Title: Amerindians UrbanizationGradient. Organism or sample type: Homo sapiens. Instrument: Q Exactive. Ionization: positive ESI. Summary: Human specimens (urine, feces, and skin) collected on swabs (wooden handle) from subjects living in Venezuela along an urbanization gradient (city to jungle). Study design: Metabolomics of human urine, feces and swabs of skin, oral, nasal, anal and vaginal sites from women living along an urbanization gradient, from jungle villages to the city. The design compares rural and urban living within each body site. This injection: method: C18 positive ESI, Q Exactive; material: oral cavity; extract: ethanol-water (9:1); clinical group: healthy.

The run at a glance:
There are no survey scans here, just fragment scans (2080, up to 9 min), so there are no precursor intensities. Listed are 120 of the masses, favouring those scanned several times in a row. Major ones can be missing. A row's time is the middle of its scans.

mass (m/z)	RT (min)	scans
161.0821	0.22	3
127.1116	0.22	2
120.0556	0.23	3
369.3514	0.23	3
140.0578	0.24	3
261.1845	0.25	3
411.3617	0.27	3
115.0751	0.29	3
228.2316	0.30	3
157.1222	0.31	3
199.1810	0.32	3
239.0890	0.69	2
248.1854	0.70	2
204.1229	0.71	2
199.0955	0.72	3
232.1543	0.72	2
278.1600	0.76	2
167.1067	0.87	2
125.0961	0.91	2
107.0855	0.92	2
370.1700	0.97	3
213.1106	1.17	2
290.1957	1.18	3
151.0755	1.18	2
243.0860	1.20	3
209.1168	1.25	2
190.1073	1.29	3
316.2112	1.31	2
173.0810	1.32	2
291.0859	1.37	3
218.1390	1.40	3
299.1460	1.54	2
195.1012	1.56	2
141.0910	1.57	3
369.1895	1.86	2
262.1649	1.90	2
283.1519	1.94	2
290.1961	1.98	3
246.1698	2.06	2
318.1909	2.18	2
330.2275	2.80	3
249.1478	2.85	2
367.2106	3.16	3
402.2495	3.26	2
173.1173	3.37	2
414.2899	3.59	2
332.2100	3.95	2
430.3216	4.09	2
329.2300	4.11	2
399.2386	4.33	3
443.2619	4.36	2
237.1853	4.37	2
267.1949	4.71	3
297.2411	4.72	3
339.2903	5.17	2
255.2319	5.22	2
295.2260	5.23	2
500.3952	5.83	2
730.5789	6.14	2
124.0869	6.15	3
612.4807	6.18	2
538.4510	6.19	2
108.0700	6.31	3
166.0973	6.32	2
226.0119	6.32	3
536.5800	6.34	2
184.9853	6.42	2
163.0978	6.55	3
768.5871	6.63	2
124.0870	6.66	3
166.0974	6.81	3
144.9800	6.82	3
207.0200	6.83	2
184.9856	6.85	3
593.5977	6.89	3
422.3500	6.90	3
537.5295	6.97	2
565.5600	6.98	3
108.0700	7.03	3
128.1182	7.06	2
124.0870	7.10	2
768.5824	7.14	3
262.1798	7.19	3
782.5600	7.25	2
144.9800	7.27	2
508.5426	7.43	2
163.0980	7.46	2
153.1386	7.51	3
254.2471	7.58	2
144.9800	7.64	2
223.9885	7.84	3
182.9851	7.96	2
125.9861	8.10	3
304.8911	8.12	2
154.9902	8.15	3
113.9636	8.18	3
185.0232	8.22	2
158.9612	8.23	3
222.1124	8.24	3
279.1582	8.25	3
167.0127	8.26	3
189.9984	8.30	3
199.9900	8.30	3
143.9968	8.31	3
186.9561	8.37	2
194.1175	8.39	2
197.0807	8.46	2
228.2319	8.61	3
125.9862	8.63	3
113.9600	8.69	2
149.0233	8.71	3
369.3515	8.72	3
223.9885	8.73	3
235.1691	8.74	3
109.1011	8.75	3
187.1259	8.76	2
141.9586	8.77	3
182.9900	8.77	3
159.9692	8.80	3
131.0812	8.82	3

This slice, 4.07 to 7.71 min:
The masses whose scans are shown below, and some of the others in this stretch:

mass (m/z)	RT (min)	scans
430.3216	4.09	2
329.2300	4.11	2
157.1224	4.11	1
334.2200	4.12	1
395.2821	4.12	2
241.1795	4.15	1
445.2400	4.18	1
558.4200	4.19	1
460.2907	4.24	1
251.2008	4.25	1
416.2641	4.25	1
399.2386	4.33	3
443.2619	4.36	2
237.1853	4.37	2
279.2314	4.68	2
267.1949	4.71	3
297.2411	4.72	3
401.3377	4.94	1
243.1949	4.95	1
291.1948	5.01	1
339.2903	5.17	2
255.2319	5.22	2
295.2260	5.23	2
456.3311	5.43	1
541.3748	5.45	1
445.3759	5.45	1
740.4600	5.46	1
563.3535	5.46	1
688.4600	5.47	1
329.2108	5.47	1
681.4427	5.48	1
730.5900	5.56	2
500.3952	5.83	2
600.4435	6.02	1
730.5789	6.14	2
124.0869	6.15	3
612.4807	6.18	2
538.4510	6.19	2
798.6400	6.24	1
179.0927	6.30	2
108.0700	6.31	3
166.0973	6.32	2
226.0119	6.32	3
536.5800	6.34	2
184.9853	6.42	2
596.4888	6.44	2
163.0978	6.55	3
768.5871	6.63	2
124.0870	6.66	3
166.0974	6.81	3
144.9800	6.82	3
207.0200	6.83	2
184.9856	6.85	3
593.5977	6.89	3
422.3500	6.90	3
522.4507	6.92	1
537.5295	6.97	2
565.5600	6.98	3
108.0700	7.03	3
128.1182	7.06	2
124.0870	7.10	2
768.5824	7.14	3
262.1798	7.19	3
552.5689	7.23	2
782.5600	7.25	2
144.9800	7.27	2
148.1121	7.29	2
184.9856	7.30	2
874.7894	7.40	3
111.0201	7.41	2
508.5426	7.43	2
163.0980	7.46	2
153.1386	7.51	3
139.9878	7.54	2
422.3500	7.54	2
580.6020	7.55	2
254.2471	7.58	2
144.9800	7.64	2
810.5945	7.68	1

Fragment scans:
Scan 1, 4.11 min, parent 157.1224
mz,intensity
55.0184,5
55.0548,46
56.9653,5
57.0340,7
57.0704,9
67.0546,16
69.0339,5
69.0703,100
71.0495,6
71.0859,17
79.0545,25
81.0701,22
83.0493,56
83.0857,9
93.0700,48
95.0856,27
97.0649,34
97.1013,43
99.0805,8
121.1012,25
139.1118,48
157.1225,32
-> The ion is C9H17O2+. (p = 1.00). Class: Lactones.
Peak assignments:
55.0184 = C3H3O+
55.0548 = C4H7+
57.0340 = C3H5O+
57.0704 = C4H9+
67.0546 = C5H7+
69.0339 = C4H5O+
69.0703 = C5H9+
71.0495 = C4H7O+
71.0859 = C5H11+
79.0545 = C6H7+
81.0701 = C6H9+
83.0493 = C5H7O+
83.0857 = C6H11+
93.0700 = C7H9+
95.0856 = C7H11+
97.0649 = C6H9O+
97.1013 = C7H13+
99.0805 = C6H11O+
139.1118 = C9H15O+
157.1225 = precursor

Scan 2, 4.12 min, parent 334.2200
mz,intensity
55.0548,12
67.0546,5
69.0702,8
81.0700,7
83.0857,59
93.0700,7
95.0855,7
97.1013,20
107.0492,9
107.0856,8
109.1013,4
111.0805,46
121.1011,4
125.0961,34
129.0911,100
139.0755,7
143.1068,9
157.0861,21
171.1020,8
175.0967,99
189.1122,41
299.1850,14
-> Ion C16H32NO6+, likely [M+NH4]+ of C16H28O6; structure open. (p = 0.99).
Peak assignments:
55.0548 = C4H7+
67.0546 = C5H7+
69.0702 = C5H9+
81.0700 = C6H9+
83.0857 = C6H11+
93.0700 = C7H9+
95.0855 = C7H11+
97.1013 = C7H13+
107.0492 = C7H7O+
107.0856 = C8H11+
109.1013 = C8H13+
111.0805 = C7H11O+
129.0911 = C7H13O2+
139.0755 = C8H11O2+
143.1068 = C8H15O2+
157.0861 = C8H13O3+
171.1020 = C9H15O3+
175.0967 = C8H15O4+
189.1122 = C9H17O4+
299.1850 = C16H27O5+

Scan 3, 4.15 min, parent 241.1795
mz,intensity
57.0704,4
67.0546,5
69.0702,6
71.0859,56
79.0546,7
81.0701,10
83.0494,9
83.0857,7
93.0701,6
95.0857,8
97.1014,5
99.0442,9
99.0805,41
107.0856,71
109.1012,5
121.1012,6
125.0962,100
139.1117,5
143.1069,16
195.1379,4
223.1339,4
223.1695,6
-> Ion C14H25O3+, likely [M+H]+ of C14H24O3; structure open. (p = 0.80).
Peak assignments:
57.0704 = C4H9+
67.0546 = C5H7+
69.0702 = C5H9+
71.0859 = C5H11+
79.0546 = C6H7+
81.0701 = C6H9+
83.0494 = C5H7O+
83.0857 = C6H11+
93.0701 = C7H9+
95.0857 = C7H11+
97.1014 = C7H13+
99.0442 = C5H7O2+
99.0805 = C6H11O+
107.0856 = C8H11+
109.1012 = C8H13+
139.1117 = C9H15O+
143.1069 = C8H15O2+
195.1379 = C12H19O2+
223.1695 = C14H23O2+

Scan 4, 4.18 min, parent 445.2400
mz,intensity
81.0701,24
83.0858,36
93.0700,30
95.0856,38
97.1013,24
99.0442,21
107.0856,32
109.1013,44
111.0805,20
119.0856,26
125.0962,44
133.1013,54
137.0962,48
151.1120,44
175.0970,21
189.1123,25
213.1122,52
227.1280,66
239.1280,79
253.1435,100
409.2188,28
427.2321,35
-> The ion is C22H37O9+. (p = 0.90).
Peak assignments:
81.0701 = C6H9+
83.0858 = C6H11+
93.0700 = C7H9+
95.0856 = C7H11+
97.1013 = C7H13+
99.0442 = C5H7O2+
107.0856 = C8H11+
109.1013 = C8H13+
111.0805 = C7H11O+
119.0856 = C9H11+
137.0962 = C9H13O+
151.1120 = C10H15O+
175.0970 = C8H15O4+
189.1123 = C9H17O4+
213.1122 = C11H17O4+
227.1280 = C12H19O4+
239.1280 = C13H19O4+
253.1435 = C14H21O4+
427.2321 = C22H35O8+

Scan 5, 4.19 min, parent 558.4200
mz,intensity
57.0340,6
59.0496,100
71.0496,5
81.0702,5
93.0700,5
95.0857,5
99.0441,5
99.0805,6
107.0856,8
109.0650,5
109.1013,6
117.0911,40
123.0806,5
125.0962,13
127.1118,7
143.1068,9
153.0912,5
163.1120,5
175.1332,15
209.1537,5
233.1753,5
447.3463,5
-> C27H56O10, seen as [M+NH4]+; assigned to PPG (9), CC(O)COC(C)COC(C)COC(C)COC(C)COC(C)COC(C)COC(C)COC(C)CO. (p = 0.91).
Peak assignments:
57.0340 = C3H5O+
59.0496 = C3H7O+
71.0496 = C4H7O+
81.0702 = C6H9+
93.0700 = C7H9+
95.0857 = C7H11+
99.0441 = C5H7O2+
99.0805 = C6H11O+
107.0856 = C8H11+
109.0650 = C7H9O+
109.1013 = C8H13+
117.0911 = C6H13O2+
127.1118 = C8H15O+
143.1068 = C8H15O2+
153.0912 = C9H13O2+
163.1120 = C11H15O+
175.1332 = C9H19O3+
209.1537 = C13H21O2+
233.1753 = C12H25O4+
Possible structures for C27H56O10 [M+NH4]+ (probability):
0.91 PPG (9), CC(O)COC(C)COC(C)COC(C)COC(C)COC(C)COC(C)COC(C)COC(C)CO
0.09 something else

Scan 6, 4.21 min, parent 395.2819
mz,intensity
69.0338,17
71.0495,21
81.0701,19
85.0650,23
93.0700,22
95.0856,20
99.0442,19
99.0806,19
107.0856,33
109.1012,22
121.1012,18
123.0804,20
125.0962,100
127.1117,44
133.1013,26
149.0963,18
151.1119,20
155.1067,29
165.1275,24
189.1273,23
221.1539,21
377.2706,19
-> The ion is C23H39O5+. (p = 0.98).
Peak assignments:
69.0338 = C4H5O+
71.0495 = C4H7O+
81.0701 = C6H9+
85.0650 = C5H9O+
93.0700 = C7H9+
95.0856 = C7H11+
99.0442 = C5H7O2+
99.0806 = C6H11O+
107.0856 = C8H11+
109.1012 = C8H13+
127.1117 = C8H15O+
149.0963 = C10H13O+
151.1119 = C10H15O+
155.1067 = C9H15O2+
165.1275 = C11H17O+
189.1273 = C13H17O+
221.1539 = C14H21O2+
377.2706 = C23H37O4+

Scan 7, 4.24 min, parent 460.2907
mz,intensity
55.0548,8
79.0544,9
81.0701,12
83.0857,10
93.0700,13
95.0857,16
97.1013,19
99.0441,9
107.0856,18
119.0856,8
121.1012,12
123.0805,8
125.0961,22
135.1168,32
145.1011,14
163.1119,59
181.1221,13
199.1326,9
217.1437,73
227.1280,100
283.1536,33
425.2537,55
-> Ion C23H42NO8+, likely [M+NH4]+ of C23H38O8; structure open. (p = 0.99).
Peak assignments:
55.0548 = C4H7+
79.0544 = C6H7+
81.0701 = C6H9+
83.0857 = C6H11+
93.0700 = C7H9+
95.0857 = C7H11+
97.1013 = C7H13+
99.0441 = C5H7O2+
107.0856 = C8H11+
119.0856 = C9H11+
135.1168 = C10H15+
145.1011 = C11H13+
163.1119 = C11H15O+
181.1221 = C11H17O2+
199.1326 = C11H19O3+
217.1437 = C11H21O4+
227.1280 = C12H19O4+
283.1536 = C15H23O5+
425.2537 = C23H37O7+

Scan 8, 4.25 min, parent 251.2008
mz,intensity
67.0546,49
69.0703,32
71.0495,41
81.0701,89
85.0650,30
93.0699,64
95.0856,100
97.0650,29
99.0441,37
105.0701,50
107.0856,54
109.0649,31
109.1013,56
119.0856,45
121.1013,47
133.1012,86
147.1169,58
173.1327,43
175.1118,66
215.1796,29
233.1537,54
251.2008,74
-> The ion is C16H27O2+. (p = 1.00).
Peak assignments:
67.0546 = C5H7+
69.0703 = C5H9+
71.0495 = C4H7O+
81.0701 = C6H9+
85.0650 = C5H9O+
93.0699 = C7H9+
95.0856 = C7H11+
97.0650 = C6H9O+
99.0441 = C5H7O2+
105.0701 = C8H9+
107.0856 = C8H11+
109.0649 = C7H9O+
109.1013 = C8H13+
119.0856 = C9H11+
147.1169 = C11H15+
173.1327 = C13H17+
215.1796 = C16H23+
251.2008 = precursor

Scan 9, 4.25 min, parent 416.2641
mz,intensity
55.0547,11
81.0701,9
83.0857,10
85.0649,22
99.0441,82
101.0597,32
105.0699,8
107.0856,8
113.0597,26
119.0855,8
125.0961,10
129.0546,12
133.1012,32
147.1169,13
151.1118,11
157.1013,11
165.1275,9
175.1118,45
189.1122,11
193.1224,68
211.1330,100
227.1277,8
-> Ion C21H38NO7+, likely [M+NH4]+ of C21H34O7; structure open. (p = 0.97).
Peak assignments:
55.0547 = C4H7+
81.0701 = C6H9+
83.0857 = C6H11+
85.0649 = C5H9O+
99.0441 = C5H7O2+
101.0597 = C5H9O2+
105.0699 = C8H9+
107.0856 = C8H11+
113.0597 = C6H9O2+
119.0855 = C9H11+
129.0546 = C6H9O3+
147.1169 = C11H15+
151.1118 = C10H15O+
157.1013 = C12H13+
165.1275 = C11H17O+
175.1118 = C12H15O+
189.1122 = C9H17O4+
193.1224 = C12H17O2+
211.1330 = C12H19O3+
227.1277 = C12H19O4+

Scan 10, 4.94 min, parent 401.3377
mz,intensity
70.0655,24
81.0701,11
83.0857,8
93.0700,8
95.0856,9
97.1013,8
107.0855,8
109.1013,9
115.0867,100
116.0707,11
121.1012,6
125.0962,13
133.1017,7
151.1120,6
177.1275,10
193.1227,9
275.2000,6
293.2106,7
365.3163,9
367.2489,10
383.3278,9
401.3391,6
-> Tentative composition C22H45N2O4+. (p = 0.61).
Peak assignments:
70.0655 = C4H8N+
81.0701 = C6H9+
83.0857 = C6H11+
93.0700 = C7H9+
95.0856 = C7H11+
97.1013 = C7H13+
107.0855 = C8H11+
109.1013 = C8H13+
115.0867 = C5H11N2O+
116.0707 = C5H10NO2+
151.1120 = C10H15O+
177.1275 = C12H17O+
193.1227 = C12H17O2+
365.3163 = C22H41N2O2+
383.3278 = C22H43N2O3+
401.3391 = precursor

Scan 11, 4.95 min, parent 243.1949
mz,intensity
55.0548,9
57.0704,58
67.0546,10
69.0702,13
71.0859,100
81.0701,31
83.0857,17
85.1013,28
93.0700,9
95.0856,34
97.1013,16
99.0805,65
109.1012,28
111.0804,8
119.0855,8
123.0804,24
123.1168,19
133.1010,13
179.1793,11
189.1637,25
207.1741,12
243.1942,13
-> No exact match. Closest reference: 9,10-Dihydroxystearic acid, CCCCCCCCC(O)C(O)CCCCCCCC(=O)O ([M+H-H2O]+ 299.2581), shifted by -56.0626 (-C4H8). (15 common, 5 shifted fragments) That gives C14H27O3+. The link is tentative.
Peak assignments:
55.0548 = C4H7+
57.0704 = C4H9+
67.0546 = C5H7+
69.0702 = C5H9+
71.0859 = C5H11+
81.0701 = C6H9+
83.0857 = C6H11+
85.1013 = C6H13+
95.0856 = C7H11+
97.1013 = C7H13+
99.0805 = C6H11O+
109.1012 = C8H13+
123.1168 = C9H15+
189.1637 = C14H21+
207.1741 = C14H23O+
243.1942 = precursor

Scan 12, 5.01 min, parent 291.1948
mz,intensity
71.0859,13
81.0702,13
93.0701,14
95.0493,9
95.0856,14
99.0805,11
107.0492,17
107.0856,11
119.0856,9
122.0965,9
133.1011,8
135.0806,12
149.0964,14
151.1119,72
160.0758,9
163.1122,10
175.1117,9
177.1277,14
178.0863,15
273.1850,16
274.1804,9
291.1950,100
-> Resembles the [M+H]+ spectrum of FA 18:3;O (m/z 295.2268); the precursor differs by -H4. 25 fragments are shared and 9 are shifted. So [M+H]+ of C18H26O3. Treat the relationship as a lead only.
Peak assignments:
71.0859 = C5H11+
81.0702 = C6H9+
93.0701 = C7H9+
95.0493 = C6H7O+
95.0856 = C7H11+
99.0805 = C6H11O+
107.0492 = C7H7O+
107.0856 = C8H11+
119.0856 = C9H11+
149.0964 = C10H13O+
151.1119 = C10H15O+
163.1122 = C11H15O+
175.1117 = C12H15O+
273.1850 = C18H25O2+
291.1950 = precursor

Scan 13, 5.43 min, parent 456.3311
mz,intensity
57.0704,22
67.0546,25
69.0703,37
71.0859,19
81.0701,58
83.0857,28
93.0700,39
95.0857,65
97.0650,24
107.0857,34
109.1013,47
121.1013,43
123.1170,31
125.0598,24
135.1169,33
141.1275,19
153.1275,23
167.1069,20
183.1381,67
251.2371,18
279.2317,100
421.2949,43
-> Formula C25H42O6 ([M+NH4]+), rings plus double bonds: 5. No structure assigned.
Peak assignments:
57.0704 = C4H9+
67.0546 = C5H7+
69.0703 = C5H9+
71.0859 = C5H11+
81.0701 = C6H9+
83.0857 = C6H11+
93.0700 = C7H9+
95.0857 = C7H11+
97.0650 = C6H9O+
107.0857 = C8H11+
109.1013 = C8H13+
123.1170 = C9H15+
125.0598 = C7H9O2+
135.1169 = C10H15+
141.1275 = C9H17O+
153.1275 = C10H17O+
167.1069 = C10H15O2+
183.1381 = C11H19O2+
251.2371 = C17H31O+
279.2317 = C18H31O2+
421.2949 = C25H41O5+

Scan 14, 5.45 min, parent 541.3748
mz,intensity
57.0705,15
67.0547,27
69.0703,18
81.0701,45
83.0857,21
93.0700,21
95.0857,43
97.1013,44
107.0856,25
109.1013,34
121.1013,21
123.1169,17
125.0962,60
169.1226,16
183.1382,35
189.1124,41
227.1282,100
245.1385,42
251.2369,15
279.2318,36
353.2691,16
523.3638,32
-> Tentative composition C30H53O8+. (p = 0.56).
Peak assignments:
57.0705 = C4H9+
67.0547 = C5H7+
69.0703 = C5H9+
81.0701 = C6H9+
83.0857 = C6H11+
93.0700 = C7H9+
95.0857 = C7H11+
97.1013 = C7H13+
107.0856 = C8H11+
109.1013 = C8H13+
123.1169 = C9H15+
169.1226 = C10H17O2+
183.1382 = C11H19O2+
189.1124 = C9H17O4+
227.1282 = C12H19O4+
245.1385 = C12H21O5+
251.2369 = C17H31O+
279.2318 = C18H31O2+
353.2691 = C21H37O4+
523.3638 = C30H51O7+

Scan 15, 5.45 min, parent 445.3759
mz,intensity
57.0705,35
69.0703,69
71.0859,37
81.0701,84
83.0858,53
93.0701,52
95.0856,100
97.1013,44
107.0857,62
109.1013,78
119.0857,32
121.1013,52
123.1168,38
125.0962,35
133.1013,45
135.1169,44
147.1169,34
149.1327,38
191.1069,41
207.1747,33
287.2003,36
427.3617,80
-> By mass alone: 149.1327 C11H17+, 147.1169 C11H15+, 135.1169 C10H15+, 123.1168 C9H15+, 119.0857 C9H11+, 109.1013 C8H13+, 107.0857 C8H11+, 97.1013 C7H13+, 95.0856 C7H11+, 93.0701 C7H9+, 83.0858 C6H11+, 81.0701 C6H9+, 71.0859 C5H11+, 69.0703 C5H9+, 57.0705 C4H9+.

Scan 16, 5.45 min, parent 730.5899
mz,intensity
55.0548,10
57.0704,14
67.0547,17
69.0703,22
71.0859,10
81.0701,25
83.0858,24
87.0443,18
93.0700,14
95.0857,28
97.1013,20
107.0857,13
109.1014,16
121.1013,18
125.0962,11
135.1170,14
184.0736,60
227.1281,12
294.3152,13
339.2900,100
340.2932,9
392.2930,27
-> By mass alone: 135.1170 C10H15+, 109.1014 C8H13+, 107.0857 C8H11+, 97.1013 C7H13+, 95.0857 C7H11+, 93.0700 C7H9+, 87.0443 C4H7O2+, 83.0858 C6H11+, 81.0701 C6H9+, 71.0859 C5H11+, 69.0703 C5H9+, 67.0547 C5H7+, 57.0704 C4H9+, 55.0548 C4H7+. Tentative formulas, best first: C45H81NO4P+, score 0.19.

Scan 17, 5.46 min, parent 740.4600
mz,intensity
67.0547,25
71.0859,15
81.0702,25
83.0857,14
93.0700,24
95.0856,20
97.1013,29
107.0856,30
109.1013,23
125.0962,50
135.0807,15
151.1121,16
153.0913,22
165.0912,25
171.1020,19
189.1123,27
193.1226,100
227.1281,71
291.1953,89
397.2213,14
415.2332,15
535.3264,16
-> By mass alone: 171.1020 C9H15O3+, 151.1121 C10H15O+, 109.1013 C8H13+, 107.0856 C8H11+, 97.1013 C7H13+, 95.0856 C7H11+, 93.0700 C7H9+, 83.0857 C6H11+, 81.0702 C6H9+, 71.0859 C5H11+, 67.0547 C5H7+. Tentative formulas, best first: C39H66NO12+, score 0.21.

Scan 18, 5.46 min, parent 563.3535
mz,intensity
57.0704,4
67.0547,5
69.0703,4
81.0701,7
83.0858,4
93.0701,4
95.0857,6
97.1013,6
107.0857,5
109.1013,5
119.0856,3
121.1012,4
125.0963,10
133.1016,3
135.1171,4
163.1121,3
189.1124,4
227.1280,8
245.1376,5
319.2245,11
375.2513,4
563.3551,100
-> Ion C30H52NaO8+, likely [M+Na]+ of C30H52O8; structure open. This scan alone may not settle the call. (p = 0.85).
Peak assignments:
57.0704 = C4H9+
67.0547 = C5H7+
69.0703 = C5H9+
81.0701 = C6H9+
83.0858 = C6H11+
93.0701 = C7H9+
95.0857 = C7H11+
97.1013 = C7H13+
107.0857 = C8H11+
109.1013 = C8H13+
119.0856 = C9H11+
135.1171 = C10H15+
163.1121 = C11H15O+
189.1124 = C9H17O4+
227.1280 = C12H19O4+
245.1376 = C12H21O5+
319.2245 = C18H32NaO3+
563.3551 = precursor

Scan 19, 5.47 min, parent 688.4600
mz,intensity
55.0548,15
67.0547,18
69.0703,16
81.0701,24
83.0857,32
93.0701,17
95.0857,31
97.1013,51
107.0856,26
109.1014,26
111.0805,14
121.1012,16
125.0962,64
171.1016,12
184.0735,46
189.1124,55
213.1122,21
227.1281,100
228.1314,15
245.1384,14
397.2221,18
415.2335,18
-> By mass alone: 109.1014 C8H13+, 107.0856 C8H11+, 97.1013 C7H13+, 95.0857 C7H11+, 93.0701 C7H9+, 83.0857 C6H11+, 81.0701 C6H9+, 69.0703 C5H9+, 67.0547 C5H7+, 55.0548 C4H7+. Tentative formulas, best first: C36H66NO11+, score 0.20.

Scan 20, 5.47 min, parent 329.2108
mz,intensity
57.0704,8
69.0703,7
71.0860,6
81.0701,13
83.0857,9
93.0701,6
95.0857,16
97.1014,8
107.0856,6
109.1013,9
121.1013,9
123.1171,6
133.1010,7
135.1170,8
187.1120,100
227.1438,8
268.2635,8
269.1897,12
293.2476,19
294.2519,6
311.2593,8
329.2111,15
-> [M+H]+ of C21H28O3; a weak lead is methyl 7-oxodehydroabietate, COC(=O)C1(C)CCCC2(C)c3ccc(C(C)C)cc3C(=O)CC12 or something close to it. (p = 0.50). Class: Prenol lipids.
Peak assignments:
57.0704 = C4H9+
69.0703 = C5H9+
71.0860 = C5H11+
81.0701 = C6H9+
83.0857 = C6H11+
93.0701 = C7H9+
95.0857 = C7H11+
97.1014 = C7H13+
107.0856 = C8H11+
109.1013 = C8H13+
123.1171 = C9H15+
135.1170 = C10H15+
187.1120 = C13H15O+
227.1438 = C16H19O+
269.1897 = C19H25O+
329.2111 = precursor
Possible structures for C21H28O3 [M+H]+ (probability):
0.36 methyl 7-oxodehydroabietate, COC(=O)C1(C)CCCC2(C)c3ccc(C(C)C)cc3C(=O)CC12
0.06 COC(=O)C1(C)CCCC2(C)c3cc(O)c(C(C)C)cc3C=CC12
0.05 C=C(C)c1cc(O)cc2c1CCC1C(C)(C(=O)OC)CCCC21C
0.53 something else

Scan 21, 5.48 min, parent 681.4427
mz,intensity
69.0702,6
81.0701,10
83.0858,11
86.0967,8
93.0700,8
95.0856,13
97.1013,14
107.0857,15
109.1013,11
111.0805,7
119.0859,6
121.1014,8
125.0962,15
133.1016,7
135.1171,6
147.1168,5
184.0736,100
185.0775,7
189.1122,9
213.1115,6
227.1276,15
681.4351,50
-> By mass alone: 147.1168 C11H15+, 135.1171 C10H15+, 119.0859 C9H11+, 109.1013 C8H13+, 107.0857 C8H11+, 97.1013 C7H13+, 95.0856 C7H11+, 93.0700 C7H9+, 86.0967 C5H12N+, 83.0858 C6H11+, 81.0701 C6H9+, 69.0702 C5H9+.

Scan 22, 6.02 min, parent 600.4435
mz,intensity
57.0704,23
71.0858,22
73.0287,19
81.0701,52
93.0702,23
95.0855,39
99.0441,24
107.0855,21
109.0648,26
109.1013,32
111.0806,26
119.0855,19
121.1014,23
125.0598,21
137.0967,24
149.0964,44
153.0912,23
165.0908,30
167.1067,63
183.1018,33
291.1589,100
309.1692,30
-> Ion C33H62NO8+, likely [M+NH4]+ of C33H58O8; structure open. This scan alone may not settle the call. (p = 0.73).
Peak assignments:
57.0704 = C4H9+
71.0858 = C5H11+
73.0287 = C3H5O2+
81.0701 = C6H9+
93.0702 = C7H9+
95.0855 = C7H11+
99.0441 = C5H7O2+
107.0855 = C8H11+
109.0648 = C7H9O+
109.1013 = C8H13+
111.0806 = C7H11O+
119.0855 = C9H11+
125.0598 = C7H9O2+
137.0967 = C9H13O+
149.0964 = C10H13O+
153.0912 = C9H13O2+
165.0908 = C10H13O2+
167.1067 = C10H15O2+
183.1018 = C10H15O3+
291.1589 = C17H23O4+
309.1692 = C17H25O5+

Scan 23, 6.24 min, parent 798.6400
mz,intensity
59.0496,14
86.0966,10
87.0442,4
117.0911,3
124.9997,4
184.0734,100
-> Lipid: PC O-38:3 (C46H88NO7P, [M+H]+).
Peak assignments:
59.0496 = C3H7O+
86.0966 = C5H12N+
87.0442 = C4H7O2+
184.0734 = C5H15NO4P+

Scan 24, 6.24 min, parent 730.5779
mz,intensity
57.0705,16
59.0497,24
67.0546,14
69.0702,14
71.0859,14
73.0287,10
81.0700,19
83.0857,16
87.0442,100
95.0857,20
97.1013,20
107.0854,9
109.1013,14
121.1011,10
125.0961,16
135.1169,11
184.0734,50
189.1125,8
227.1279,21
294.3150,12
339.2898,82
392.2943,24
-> Formula only (level 4): ion C41H81NO7P+; adduct uncertain.
Peak assignments:
57.0705 = C4H9+
59.0497 = C3H7O+
67.0546 = C5H7+
69.0702 = C5H9+
71.0859 = C5H11+
73.0287 = C3H5O2+
81.0700 = C6H9+
83.0857 = C6H11+
87.0442 = C4H7O2+
95.0857 = C7H11+
97.1013 = C7H13+
107.0854 = C8H11+
109.1013 = C8H13+
135.1169 = C10H15+
184.0734 = C5H15NO4P+
189.1125 = C9H17O4+
227.1279 = C12H19O4+
294.3150 = C20H40N+
339.2898 = C21H39O3+

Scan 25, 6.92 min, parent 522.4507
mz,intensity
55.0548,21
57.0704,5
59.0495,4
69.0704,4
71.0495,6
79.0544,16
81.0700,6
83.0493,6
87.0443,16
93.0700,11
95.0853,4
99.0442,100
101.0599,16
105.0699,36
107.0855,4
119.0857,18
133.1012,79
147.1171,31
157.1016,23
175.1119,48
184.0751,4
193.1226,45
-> The ion is best explained as C32H60NO4+.
Peak assignments:
55.0548 = C4H7+
57.0704 = C4H9+
59.0495 = C3H7O+
69.0704 = C5H9+
71.0495 = C4H7O+
79.0544 = C6H7+
81.0700 = C6H9+
83.0493 = C5H7O+
87.0443 = C4H7O2+
93.0700 = C7H9+
99.0442 = C5H7O2+
101.0599 = C5H9O2+
105.0699 = C8H9+
107.0855 = C8H11+
119.0857 = C9H11+
147.1171 = C11H15+
157.1016 = C12H13+
175.1119 = C12H15O+
193.1226 = C12H17O2+

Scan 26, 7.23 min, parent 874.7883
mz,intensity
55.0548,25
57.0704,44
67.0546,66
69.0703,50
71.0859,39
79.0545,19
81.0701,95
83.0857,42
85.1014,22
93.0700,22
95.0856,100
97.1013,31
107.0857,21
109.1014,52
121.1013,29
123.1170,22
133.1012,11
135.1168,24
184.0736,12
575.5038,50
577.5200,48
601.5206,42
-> Lipid: TG 52:3 (C55H100O6, [M+NH4]+).
Peak assignments:
55.0548 = C4H7+
57.0704 = C4H9+
67.0546 = C5H7+
69.0703 = C5H9+
71.0859 = C5H11+
79.0545 = C6H7+
81.0701 = C6H9+
83.0857 = C6H11+
85.1014 = C6H13+
93.0700 = C7H9+
95.0856 = C7H11+
97.1013 = C7H13+
107.0857 = C8H11+
109.1014 = C8H13+
123.1170 = C9H15+
135.1168 = C10H15+
575.5038 = C37H67O4+
577.5200 = C37H69O4+
601.5206 = C39H69O4+

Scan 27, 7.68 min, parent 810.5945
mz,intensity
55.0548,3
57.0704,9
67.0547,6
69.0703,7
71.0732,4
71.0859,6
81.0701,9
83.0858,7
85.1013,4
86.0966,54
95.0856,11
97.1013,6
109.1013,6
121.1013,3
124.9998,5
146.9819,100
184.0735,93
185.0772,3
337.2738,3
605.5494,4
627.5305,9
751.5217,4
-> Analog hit: PC 34:1 | [M+Na]+ | delta +28.0313 | +C2H4. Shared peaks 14, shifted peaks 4. Likely C44H86NO8P, observed as [M+Na]+. Treat the relationship as a lead only.
Peak assignments:
71.0859 = C5H11+
81.0701 = C6H9+
83.0858 = C6H11+
86.0966 = C5H12N+
95.0856 = C7H11+
97.1013 = C7H13+
109.1013 = C8H13+
146.9819 = C2H5NaO4P+
751.5217 = C41H77NaO8P+

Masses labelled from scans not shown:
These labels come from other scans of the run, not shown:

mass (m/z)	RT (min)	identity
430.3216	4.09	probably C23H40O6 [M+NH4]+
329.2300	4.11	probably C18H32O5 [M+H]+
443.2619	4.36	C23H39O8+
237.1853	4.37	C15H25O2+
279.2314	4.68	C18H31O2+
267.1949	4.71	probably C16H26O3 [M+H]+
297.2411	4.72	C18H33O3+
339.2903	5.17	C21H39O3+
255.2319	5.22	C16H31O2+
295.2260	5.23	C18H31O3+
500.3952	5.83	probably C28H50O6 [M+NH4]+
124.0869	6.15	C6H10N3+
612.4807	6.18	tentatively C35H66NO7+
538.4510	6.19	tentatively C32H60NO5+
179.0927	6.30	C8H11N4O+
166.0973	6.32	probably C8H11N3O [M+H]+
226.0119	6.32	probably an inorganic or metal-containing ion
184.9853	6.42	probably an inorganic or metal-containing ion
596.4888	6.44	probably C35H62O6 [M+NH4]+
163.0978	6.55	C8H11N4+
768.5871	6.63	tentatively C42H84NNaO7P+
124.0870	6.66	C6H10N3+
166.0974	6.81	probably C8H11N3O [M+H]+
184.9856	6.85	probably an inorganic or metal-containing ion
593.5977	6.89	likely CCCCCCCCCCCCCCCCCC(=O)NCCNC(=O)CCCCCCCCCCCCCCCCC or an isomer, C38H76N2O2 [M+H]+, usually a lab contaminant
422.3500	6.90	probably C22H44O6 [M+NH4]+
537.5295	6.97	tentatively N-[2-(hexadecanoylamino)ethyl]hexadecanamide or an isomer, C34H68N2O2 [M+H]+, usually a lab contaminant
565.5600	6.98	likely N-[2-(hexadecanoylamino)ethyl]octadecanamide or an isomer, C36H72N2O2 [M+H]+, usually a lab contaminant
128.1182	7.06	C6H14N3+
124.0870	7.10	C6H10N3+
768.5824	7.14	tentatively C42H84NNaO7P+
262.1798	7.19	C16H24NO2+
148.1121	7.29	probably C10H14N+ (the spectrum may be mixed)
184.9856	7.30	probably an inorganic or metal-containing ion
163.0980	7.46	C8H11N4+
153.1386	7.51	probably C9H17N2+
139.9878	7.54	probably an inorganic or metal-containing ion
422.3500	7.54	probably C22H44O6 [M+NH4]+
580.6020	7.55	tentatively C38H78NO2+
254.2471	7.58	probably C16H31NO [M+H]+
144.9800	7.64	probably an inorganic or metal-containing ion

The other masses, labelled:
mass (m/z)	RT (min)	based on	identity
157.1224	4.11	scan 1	C9H17O2+
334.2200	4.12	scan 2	probably C16H28O6 [M+NH4]+
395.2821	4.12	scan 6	C23H39O5+
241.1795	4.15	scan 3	probably C14H24O3 [M+H]+
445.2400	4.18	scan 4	C22H37O9+
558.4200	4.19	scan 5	PPG (9), C27H56O10 [M+NH4]+, usually a lab contaminant
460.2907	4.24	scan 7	probably C23H38O8 [M+NH4]+
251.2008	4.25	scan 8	C16H27O2+
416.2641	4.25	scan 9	probably C21H34O7 [M+NH4]+
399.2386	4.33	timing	probably [M+H]+ of the molecule that gives 416.2641 (C21H34O7)
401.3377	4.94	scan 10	tentatively C22H45N2O4+
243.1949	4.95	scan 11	C14H27O3+
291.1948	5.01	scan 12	probably C18H26O3 [M+H]+
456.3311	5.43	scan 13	probably C25H42O6 [M+NH4]+
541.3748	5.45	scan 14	tentatively C30H53O8+
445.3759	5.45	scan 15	no label
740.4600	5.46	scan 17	no label
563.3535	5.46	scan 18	probably C30H52O8 [M+Na]+
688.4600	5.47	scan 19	no label
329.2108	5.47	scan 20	tentatively methyl 7-oxodehydroabietate or an isomer, C21H28O3 [M+H]+
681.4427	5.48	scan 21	no label
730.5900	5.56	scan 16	no label
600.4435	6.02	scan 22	probably C33H58O8 [M+NH4]+
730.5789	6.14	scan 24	C41H81NO7P+
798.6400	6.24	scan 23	PC O-38:3, C46H88NO7P [M+H]+
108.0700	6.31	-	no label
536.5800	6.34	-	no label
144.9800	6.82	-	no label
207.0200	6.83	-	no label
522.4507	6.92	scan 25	C32H60NO4+
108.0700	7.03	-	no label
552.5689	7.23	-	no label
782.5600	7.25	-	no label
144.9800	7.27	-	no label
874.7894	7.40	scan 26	TG 52:3, C55H100O6 [M+NH4]+
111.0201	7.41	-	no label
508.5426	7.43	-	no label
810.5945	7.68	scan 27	probably C44H86NO8P [M+Na]+

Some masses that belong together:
- At 4.25 min, 2 masses probably come from one molecule, C21H34O7: 416.2641 [M+NH4]+ and 399.2386 [M+H]+.